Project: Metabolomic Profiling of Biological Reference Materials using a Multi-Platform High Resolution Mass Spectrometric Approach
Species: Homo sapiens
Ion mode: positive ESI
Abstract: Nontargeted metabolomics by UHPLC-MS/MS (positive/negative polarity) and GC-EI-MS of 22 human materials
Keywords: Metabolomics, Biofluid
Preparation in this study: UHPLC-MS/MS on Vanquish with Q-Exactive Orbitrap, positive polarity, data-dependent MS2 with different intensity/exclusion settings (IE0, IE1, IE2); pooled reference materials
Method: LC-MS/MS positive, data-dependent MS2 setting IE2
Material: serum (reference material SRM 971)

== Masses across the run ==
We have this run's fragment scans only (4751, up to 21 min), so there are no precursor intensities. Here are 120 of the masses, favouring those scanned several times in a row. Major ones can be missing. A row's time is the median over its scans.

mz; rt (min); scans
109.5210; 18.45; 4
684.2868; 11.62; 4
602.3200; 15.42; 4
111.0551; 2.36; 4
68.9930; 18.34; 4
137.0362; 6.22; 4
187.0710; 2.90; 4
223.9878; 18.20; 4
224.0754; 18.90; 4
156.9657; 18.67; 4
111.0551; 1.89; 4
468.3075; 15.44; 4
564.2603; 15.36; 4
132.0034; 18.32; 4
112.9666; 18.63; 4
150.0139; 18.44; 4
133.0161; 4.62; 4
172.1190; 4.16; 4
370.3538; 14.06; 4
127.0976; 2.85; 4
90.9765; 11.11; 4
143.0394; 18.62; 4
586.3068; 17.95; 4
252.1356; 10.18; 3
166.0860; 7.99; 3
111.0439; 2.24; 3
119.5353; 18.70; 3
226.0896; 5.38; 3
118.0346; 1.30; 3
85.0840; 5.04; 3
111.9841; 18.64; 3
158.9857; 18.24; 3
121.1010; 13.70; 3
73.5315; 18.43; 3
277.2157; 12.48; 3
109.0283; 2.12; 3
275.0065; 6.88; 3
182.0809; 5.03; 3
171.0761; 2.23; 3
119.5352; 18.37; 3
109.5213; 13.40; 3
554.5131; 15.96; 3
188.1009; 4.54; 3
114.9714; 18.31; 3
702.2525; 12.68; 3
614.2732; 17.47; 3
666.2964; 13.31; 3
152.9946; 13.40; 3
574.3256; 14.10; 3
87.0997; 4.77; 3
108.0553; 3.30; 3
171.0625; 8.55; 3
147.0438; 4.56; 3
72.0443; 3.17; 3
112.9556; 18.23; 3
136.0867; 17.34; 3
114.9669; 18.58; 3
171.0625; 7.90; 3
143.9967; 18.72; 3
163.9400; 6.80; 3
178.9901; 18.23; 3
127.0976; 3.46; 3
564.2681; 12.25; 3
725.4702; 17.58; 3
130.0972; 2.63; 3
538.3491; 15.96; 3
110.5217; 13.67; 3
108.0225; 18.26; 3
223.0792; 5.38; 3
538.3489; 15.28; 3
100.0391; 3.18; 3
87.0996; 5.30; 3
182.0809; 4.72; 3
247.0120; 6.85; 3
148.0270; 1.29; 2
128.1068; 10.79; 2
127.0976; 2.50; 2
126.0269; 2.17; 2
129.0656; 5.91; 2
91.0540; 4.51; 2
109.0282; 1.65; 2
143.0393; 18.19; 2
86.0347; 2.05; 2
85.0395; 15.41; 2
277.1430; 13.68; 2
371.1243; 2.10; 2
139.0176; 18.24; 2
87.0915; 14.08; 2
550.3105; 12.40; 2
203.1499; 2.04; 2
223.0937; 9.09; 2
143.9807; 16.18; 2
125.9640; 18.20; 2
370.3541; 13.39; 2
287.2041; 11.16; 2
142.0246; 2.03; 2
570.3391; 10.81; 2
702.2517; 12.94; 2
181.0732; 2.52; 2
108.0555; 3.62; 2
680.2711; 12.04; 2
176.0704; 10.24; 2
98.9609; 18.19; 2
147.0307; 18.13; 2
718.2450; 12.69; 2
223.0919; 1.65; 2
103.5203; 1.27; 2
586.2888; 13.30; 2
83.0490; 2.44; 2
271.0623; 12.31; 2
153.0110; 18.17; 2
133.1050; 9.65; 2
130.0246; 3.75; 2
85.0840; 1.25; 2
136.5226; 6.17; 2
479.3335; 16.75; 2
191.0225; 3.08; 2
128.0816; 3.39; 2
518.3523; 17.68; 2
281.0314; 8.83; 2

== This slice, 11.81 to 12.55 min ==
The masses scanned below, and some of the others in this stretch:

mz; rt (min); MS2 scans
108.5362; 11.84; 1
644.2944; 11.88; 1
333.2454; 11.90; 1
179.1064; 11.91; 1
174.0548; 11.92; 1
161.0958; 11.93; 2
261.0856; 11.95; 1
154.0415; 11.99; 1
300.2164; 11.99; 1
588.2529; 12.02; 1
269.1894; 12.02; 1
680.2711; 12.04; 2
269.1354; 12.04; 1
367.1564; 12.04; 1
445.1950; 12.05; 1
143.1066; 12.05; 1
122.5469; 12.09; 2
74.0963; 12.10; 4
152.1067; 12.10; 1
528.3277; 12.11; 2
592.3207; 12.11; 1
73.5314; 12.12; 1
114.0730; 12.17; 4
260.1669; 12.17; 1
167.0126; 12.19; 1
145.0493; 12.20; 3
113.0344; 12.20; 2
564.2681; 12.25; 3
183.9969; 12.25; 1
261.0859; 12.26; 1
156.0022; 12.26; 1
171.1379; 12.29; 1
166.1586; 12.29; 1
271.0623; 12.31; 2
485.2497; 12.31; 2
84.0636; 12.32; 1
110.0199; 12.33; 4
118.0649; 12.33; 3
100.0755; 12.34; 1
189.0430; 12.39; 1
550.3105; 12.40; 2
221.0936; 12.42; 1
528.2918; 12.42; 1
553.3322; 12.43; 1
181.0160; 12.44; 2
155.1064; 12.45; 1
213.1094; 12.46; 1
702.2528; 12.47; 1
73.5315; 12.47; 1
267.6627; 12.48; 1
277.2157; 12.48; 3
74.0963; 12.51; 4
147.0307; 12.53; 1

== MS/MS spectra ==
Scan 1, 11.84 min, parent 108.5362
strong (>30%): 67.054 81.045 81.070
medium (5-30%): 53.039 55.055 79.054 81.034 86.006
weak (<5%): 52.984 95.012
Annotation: Not annotated.

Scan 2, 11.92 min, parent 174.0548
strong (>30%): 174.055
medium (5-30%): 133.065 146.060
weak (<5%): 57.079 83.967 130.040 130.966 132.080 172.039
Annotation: Ion C10H8NO2+, likely [M+H]+ of C10H7NO2; structure open. Confidence 0.98.
Chance of each structure for C10H7NO2 [M+H]+:
N-Phenylmaleimide, O=C1C=CC(=O)N1c1ccccc1 0.19
5-hydroxyquinoline-3-carbaldehyde, O=Cc1cnc2cccc(O)c2c1 0.04
2-quinolinecarboxylic acid, O=C(O)c1ccc2ccccc2n1 0.04
other 0.73
Fragment ions:
174.055 C10H8NO2+ precursor
146.060 C9H8NO+ (CO lost)

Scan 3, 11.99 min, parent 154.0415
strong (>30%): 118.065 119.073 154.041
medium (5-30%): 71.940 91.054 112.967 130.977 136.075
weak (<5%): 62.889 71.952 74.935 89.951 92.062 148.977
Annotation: Composition C8H9ClN+; not identified further. Confidence 0.99.
Chance of each structure for C8H8ClN [M+H]+:
5-chloro-2,3-dihydro-1H-indole, Clc1ccc2c(c1)CCN2 0.12
4-chloro-2,3-dihydro-1H-indole, Clc1cccc2c1CCN2 0.08
7-chloro-2,3-dihydro-1H-indole, Clc1cccc2c1NCC2 0.07
6-chloro-2,3-dihydro-1H-indole, Clc1ccc2c(c1)NCC2 0.03
other 0.70
Fragment ions:
154.041 C8H9ClN+ precursor
119.073 C8H9N+•
118.065 C8H8N+ (HCl lost)
91.054 C7H7+ (CH2ClN lost)

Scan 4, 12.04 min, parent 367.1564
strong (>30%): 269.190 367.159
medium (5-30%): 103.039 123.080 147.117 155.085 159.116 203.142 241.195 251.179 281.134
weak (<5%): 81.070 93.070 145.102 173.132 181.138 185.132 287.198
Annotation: Ion C19H27O5S+, likely [M+H]+ of C19H26O5S; structure open. Confidence 0.70. Class: Steroids and steroid derivatives.
Chance of each structure:
CC12CCC(OS(=O)(=O)O)CC1=CCC1C2=CCC2(C)C(=O)CCC12 as [M+H]+ 0.18
3beta-sulfooxy-16alpha-hydroxy-androst-5-en-17-one, CC12CCC3C(CC=C4CC(OS(=O)(=O)O)CCC43C)C1CC(O)C2=O as [M+H-H2O]+ 0.11
CC12CCC3C(CC=C4CC(O)CCC43C)C1CC(OS(=O)(=O)O)C2=O as [M+H-H2O]+ 0.07
other 0.64
Fragment ions:
367.159 C19H27O5S+ precursor
269.190 C19H25O+ (H2O4S lost)
241.195 C18H25+
203.142 C14H19O+
173.132 C13H17+
159.116 C12H15+
155.085 C12H11+
147.117 C11H15+
123.080 C8H11O+
103.039 C4H7O3+
81.070 C6H9+

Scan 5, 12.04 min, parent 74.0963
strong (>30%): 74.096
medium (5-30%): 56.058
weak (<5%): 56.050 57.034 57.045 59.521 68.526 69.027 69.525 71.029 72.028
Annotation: Best ion formula, uncertain: C4H12N+.

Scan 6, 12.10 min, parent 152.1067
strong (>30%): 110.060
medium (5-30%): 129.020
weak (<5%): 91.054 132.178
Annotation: Ion C9H14NO+, likely [M+H]+ of C9H13NO; structure open. Confidence 0.90.
Chance of each structure for C9H13NO [M+H]+:
4-Isopropoxyaniline, CC(C)Oc1ccc(N)cc1 0.28
other 0.72
Fragment ions:
110.060 C6H8NO+ (C3H6 lost)
91.054 C7H7+ (C2H7NO lost)

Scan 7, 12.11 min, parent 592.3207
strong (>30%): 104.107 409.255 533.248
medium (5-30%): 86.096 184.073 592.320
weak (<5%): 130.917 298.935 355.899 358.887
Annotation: Best ion formula, uncertain: C26H52NNaO10P+. Confidence 0.69. Class: Glycerophospholipids.
Fragment ions:
592.320 C26H52NNaO10P+ precursor
533.248 C23H43NaO10P+ (C3H9N lost)
409.255 C21H38NaO6+
104.107 C5H14NO+
86.096 C5H12N+

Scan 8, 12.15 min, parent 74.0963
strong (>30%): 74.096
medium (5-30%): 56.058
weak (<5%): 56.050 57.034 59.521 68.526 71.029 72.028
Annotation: Best ion formula, uncertain: C4H12N+.

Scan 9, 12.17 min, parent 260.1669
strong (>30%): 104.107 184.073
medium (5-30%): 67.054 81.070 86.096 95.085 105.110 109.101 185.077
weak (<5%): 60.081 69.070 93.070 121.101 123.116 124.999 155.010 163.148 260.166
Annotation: Fragments with one fitting formula: 109.101 C8H13+, 104.107 C5H14NO+, 95.085 C7H11+, 86.096 C5H12N+, 81.070 C6H9+, 67.054 C5H7+. Commonly read as 104.107 (choline), though other structures fit.

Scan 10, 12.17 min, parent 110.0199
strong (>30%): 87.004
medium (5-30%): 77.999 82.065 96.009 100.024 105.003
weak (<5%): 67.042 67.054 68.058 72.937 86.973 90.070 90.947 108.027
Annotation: Reads as inorganic or metal-containing ion. Confidence 0.92.

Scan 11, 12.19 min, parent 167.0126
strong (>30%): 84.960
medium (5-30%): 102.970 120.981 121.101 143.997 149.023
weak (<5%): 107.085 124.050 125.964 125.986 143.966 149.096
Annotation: Reads as inorganic or metal-containing ion. A better scan would help confirm this. Confidence 0.78.

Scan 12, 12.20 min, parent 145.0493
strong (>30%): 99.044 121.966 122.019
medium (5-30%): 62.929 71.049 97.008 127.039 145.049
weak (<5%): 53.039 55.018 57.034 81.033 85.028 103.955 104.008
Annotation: Composition C6H9O4+; not identified further. Much of the strong signal is not assigned to this ion.

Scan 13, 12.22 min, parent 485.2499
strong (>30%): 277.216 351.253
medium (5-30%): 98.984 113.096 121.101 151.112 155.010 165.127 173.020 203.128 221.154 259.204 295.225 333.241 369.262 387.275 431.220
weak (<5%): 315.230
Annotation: Mass differences fit 3 H2O to 431.220. Fragments with one fitting formula: 165.127 C11H17O+, 151.112 C10H15O+, 121.101 C9H13+, 113.096 C7H13O+. Candidate ion formulas, none certain: C26H38NaO7+ 0.21.

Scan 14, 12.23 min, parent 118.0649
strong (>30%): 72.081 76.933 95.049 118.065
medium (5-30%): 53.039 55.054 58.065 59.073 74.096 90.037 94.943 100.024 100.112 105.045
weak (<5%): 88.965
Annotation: Composition C8H8N+; not identified further.

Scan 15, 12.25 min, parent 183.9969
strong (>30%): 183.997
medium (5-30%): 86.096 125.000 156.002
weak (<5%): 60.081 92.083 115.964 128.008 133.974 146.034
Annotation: Mass differences fit CO to 156.002.

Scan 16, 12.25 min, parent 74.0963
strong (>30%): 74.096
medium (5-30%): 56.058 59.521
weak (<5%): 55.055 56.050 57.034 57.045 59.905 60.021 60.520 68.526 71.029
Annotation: Best ion formula, uncertain: C4H12N+.

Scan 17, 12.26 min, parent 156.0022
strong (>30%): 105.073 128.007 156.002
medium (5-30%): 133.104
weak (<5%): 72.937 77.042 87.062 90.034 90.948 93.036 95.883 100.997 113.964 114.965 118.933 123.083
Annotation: Mass differences fit CO to 128.007.

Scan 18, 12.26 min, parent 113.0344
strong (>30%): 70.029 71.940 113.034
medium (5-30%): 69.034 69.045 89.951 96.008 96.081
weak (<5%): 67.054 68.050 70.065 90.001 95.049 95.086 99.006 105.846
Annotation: [M+H]+ of C4H4N2O2; best candidate, uncertain: Uracil, O=c1cc[nH]c(=O)[nH]1.

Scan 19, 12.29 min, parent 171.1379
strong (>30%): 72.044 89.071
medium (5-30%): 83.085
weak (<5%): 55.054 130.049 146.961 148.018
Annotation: Ion C10H19O2+, likely [M+H]+ of C10H18O2; structure open.

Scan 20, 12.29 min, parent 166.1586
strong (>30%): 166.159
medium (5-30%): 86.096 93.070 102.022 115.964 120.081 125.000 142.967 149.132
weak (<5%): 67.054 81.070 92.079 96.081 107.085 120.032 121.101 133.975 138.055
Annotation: Best ion formula, uncertain: C11H20N+.

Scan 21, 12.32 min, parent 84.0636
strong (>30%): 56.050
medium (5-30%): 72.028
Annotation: Ion C4H7N2+, likely [M+H]+ of C4H6N2; structure open. What was isolated is the M+1 isotope of that ion. Confidence 0.75.

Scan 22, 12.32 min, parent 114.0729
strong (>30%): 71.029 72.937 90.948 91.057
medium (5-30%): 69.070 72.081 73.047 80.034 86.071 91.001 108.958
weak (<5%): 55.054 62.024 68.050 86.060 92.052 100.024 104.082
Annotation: No confident match or formula.

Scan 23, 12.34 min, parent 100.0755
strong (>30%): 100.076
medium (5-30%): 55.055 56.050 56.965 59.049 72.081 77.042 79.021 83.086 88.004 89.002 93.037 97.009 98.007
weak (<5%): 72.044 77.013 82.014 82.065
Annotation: Composition C5H10NO+; not identified further.

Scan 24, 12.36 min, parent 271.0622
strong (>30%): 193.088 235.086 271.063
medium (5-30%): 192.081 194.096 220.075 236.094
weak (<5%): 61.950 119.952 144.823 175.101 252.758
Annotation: Ion C15H12ClN2O+, likely [M+H]+ of C15H11ClN2O; structure open. Confidence 0.97. Class: Benzazepines.
Chance of each structure for C15H11ClN2O [M+H]+:
N-chlorobenzo[b][1]benzazepine-11-carboxamide, O=C(NCl)N1c2ccccc2C=Cc2ccccc21 0.46
N=C(OCl)N1c2ccccc2C=Cc2ccccc21 (in silico) 0.03
other 0.51
Fragment ions:
271.063 C15H12ClN2O+ precursor
236.094 C15H12N2O+•
235.086 C15H11N2O+ (HCl lost)
220.075 C15H10NO+ (H2ClN lost)
194.096 C14H12N+ (CClNO lost)
193.088 C14H11N+•
192.081 C14H10N+ (CH2ClNO lost)

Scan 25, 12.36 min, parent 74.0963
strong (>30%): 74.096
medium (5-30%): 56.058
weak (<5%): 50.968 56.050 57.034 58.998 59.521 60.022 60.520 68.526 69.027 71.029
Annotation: Best ion formula, uncertain: C4H12N+.

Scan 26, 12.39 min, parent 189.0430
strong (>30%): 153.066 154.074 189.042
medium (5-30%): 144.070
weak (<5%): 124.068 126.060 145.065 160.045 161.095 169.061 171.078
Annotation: Ion C7H10ClN2O2+, likely [M+H]+ of C7H9ClN2O2; structure open. Confidence 0.77.
Fragment ions:
189.042 C7H10ClN2O2+ precursor
154.074 C7H10N2O2+•
153.066 C7H9N2O2+ (HCl lost)

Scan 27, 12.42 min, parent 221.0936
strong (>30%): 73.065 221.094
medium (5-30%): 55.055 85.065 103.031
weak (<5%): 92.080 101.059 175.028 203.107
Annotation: Best ion formula, uncertain: C11H18KO2+. Another ion of the same compound would help confirm this. Confidence 0.53.
Fragment ions:
221.094 C11H18KO2+ precursor
85.065 C5H9O+
73.065 C4H9O+
55.055 C4H7+

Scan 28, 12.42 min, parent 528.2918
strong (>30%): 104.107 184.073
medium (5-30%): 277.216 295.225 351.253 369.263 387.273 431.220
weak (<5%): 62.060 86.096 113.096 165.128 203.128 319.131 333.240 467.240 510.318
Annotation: Mass differences fit C2H8NO4P to 387.273. Fragments with one fitting formula: 104.107 C5H14NO+. Commonly read as 104.107 (choline), though other structures fit. Candidate ion formulas, none certain: C28H43NNaO7+ 0.25.

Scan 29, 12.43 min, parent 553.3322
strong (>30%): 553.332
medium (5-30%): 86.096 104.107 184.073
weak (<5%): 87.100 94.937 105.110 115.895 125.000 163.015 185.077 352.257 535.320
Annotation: Fragments with one fitting formula: 104.107 C5H14NO+, 86.096 C5H12N+. Commonly read as 104.107 (choline), though other structures fit.

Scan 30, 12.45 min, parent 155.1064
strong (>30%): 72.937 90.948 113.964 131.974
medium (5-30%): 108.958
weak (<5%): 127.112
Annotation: Ion C9H15O2+, likely [M+H]+ of C9H14O2; structure open. Much of the strong signal is not assigned to this ion.

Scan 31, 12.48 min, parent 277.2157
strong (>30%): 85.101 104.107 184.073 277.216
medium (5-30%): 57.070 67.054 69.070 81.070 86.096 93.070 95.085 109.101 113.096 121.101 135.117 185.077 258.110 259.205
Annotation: Fragments with one fitting formula: 135.117 C10H15+, 121.101 C9H13+, 113.096 C7H13O+, 109.101 C8H13+, 95.085 C7H11+, 93.070 C7H9+, 86.096 C5H12N+, 85.101 C6H13+, 81.070 C6H9+, 69.070 C5H9+, 67.054 C5H7+, 57.070 C4H9+.

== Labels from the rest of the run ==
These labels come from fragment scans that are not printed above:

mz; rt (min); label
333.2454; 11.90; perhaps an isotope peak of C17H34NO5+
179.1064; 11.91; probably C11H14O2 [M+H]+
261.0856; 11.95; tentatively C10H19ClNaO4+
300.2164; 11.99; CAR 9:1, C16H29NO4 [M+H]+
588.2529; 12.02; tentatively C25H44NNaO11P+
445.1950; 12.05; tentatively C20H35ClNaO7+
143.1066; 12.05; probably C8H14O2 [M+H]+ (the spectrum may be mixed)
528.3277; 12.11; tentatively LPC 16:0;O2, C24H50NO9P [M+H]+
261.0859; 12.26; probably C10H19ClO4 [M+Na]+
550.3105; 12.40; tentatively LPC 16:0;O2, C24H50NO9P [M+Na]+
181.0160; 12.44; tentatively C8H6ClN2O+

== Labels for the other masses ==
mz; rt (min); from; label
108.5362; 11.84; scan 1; unknown
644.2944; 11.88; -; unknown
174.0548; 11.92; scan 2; probably C10H7NO2 [M+H]+
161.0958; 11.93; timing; probably [M+H-H2O]+ of the molecule that gives 179.1064 (C11H14O2)
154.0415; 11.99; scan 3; C8H9ClN+
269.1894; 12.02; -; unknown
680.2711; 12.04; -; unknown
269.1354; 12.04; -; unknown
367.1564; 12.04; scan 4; probably C19H26O5S [M+H]+
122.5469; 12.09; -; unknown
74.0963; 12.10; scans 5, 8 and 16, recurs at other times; tentatively C4H12N+ (perhaps background, or a peak's tail)
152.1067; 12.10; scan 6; probably C9H13NO [M+H]+
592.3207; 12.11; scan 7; tentatively C26H52NNaO10P+
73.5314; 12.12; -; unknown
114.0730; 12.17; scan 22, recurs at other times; unknown (perhaps background, or a peak's tail)
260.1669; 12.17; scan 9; unknown
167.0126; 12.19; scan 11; probably an inorganic or metal-containing ion
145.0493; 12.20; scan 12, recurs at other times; probably C6H9O4+ (the spectrum may be mixed) (perhaps background, or a peak's tail)
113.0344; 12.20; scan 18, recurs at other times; tentatively Uracil, C4H4N2O2 [M+H]+ (perhaps background, or a peak's tail)
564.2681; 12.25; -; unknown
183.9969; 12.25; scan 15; unknown
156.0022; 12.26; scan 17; unknown
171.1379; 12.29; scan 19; probably C10H18O2 [M+H]+
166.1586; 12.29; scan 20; tentatively C11H20N+
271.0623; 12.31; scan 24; probably C15H11ClN2O [M+H]+
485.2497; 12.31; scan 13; unknown
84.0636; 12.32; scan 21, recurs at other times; perhaps an isotope peak of C4H7N2+ (perhaps background, or a peak's tail)
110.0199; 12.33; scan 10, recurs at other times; probably an inorganic or metal-containing ion (perhaps background, or a peak's tail)
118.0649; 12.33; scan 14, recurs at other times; probably C8H8N+ (perhaps background, or a peak's tail)
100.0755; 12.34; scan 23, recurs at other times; probably C5H10NO+ (perhaps background, or a peak's tail)
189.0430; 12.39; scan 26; probably C7H9ClN2O2 [M+H]+
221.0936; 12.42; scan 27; tentatively C11H18KO2+
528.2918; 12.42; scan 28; unknown
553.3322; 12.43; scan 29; unknown
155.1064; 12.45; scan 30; probably C9H14O2 [M+H]+ (the spectrum may be mixed)
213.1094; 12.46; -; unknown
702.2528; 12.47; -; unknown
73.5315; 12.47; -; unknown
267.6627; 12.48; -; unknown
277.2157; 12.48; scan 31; unknown
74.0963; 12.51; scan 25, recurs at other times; tentatively C4H12N+ (perhaps background, or a peak's tail)
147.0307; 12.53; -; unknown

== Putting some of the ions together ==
- At 11.91 min, 2 masses probably come from one molecule, C11H14O2: 179.1064 [M+H]+ and 161.0958 [M+H-H2O]+.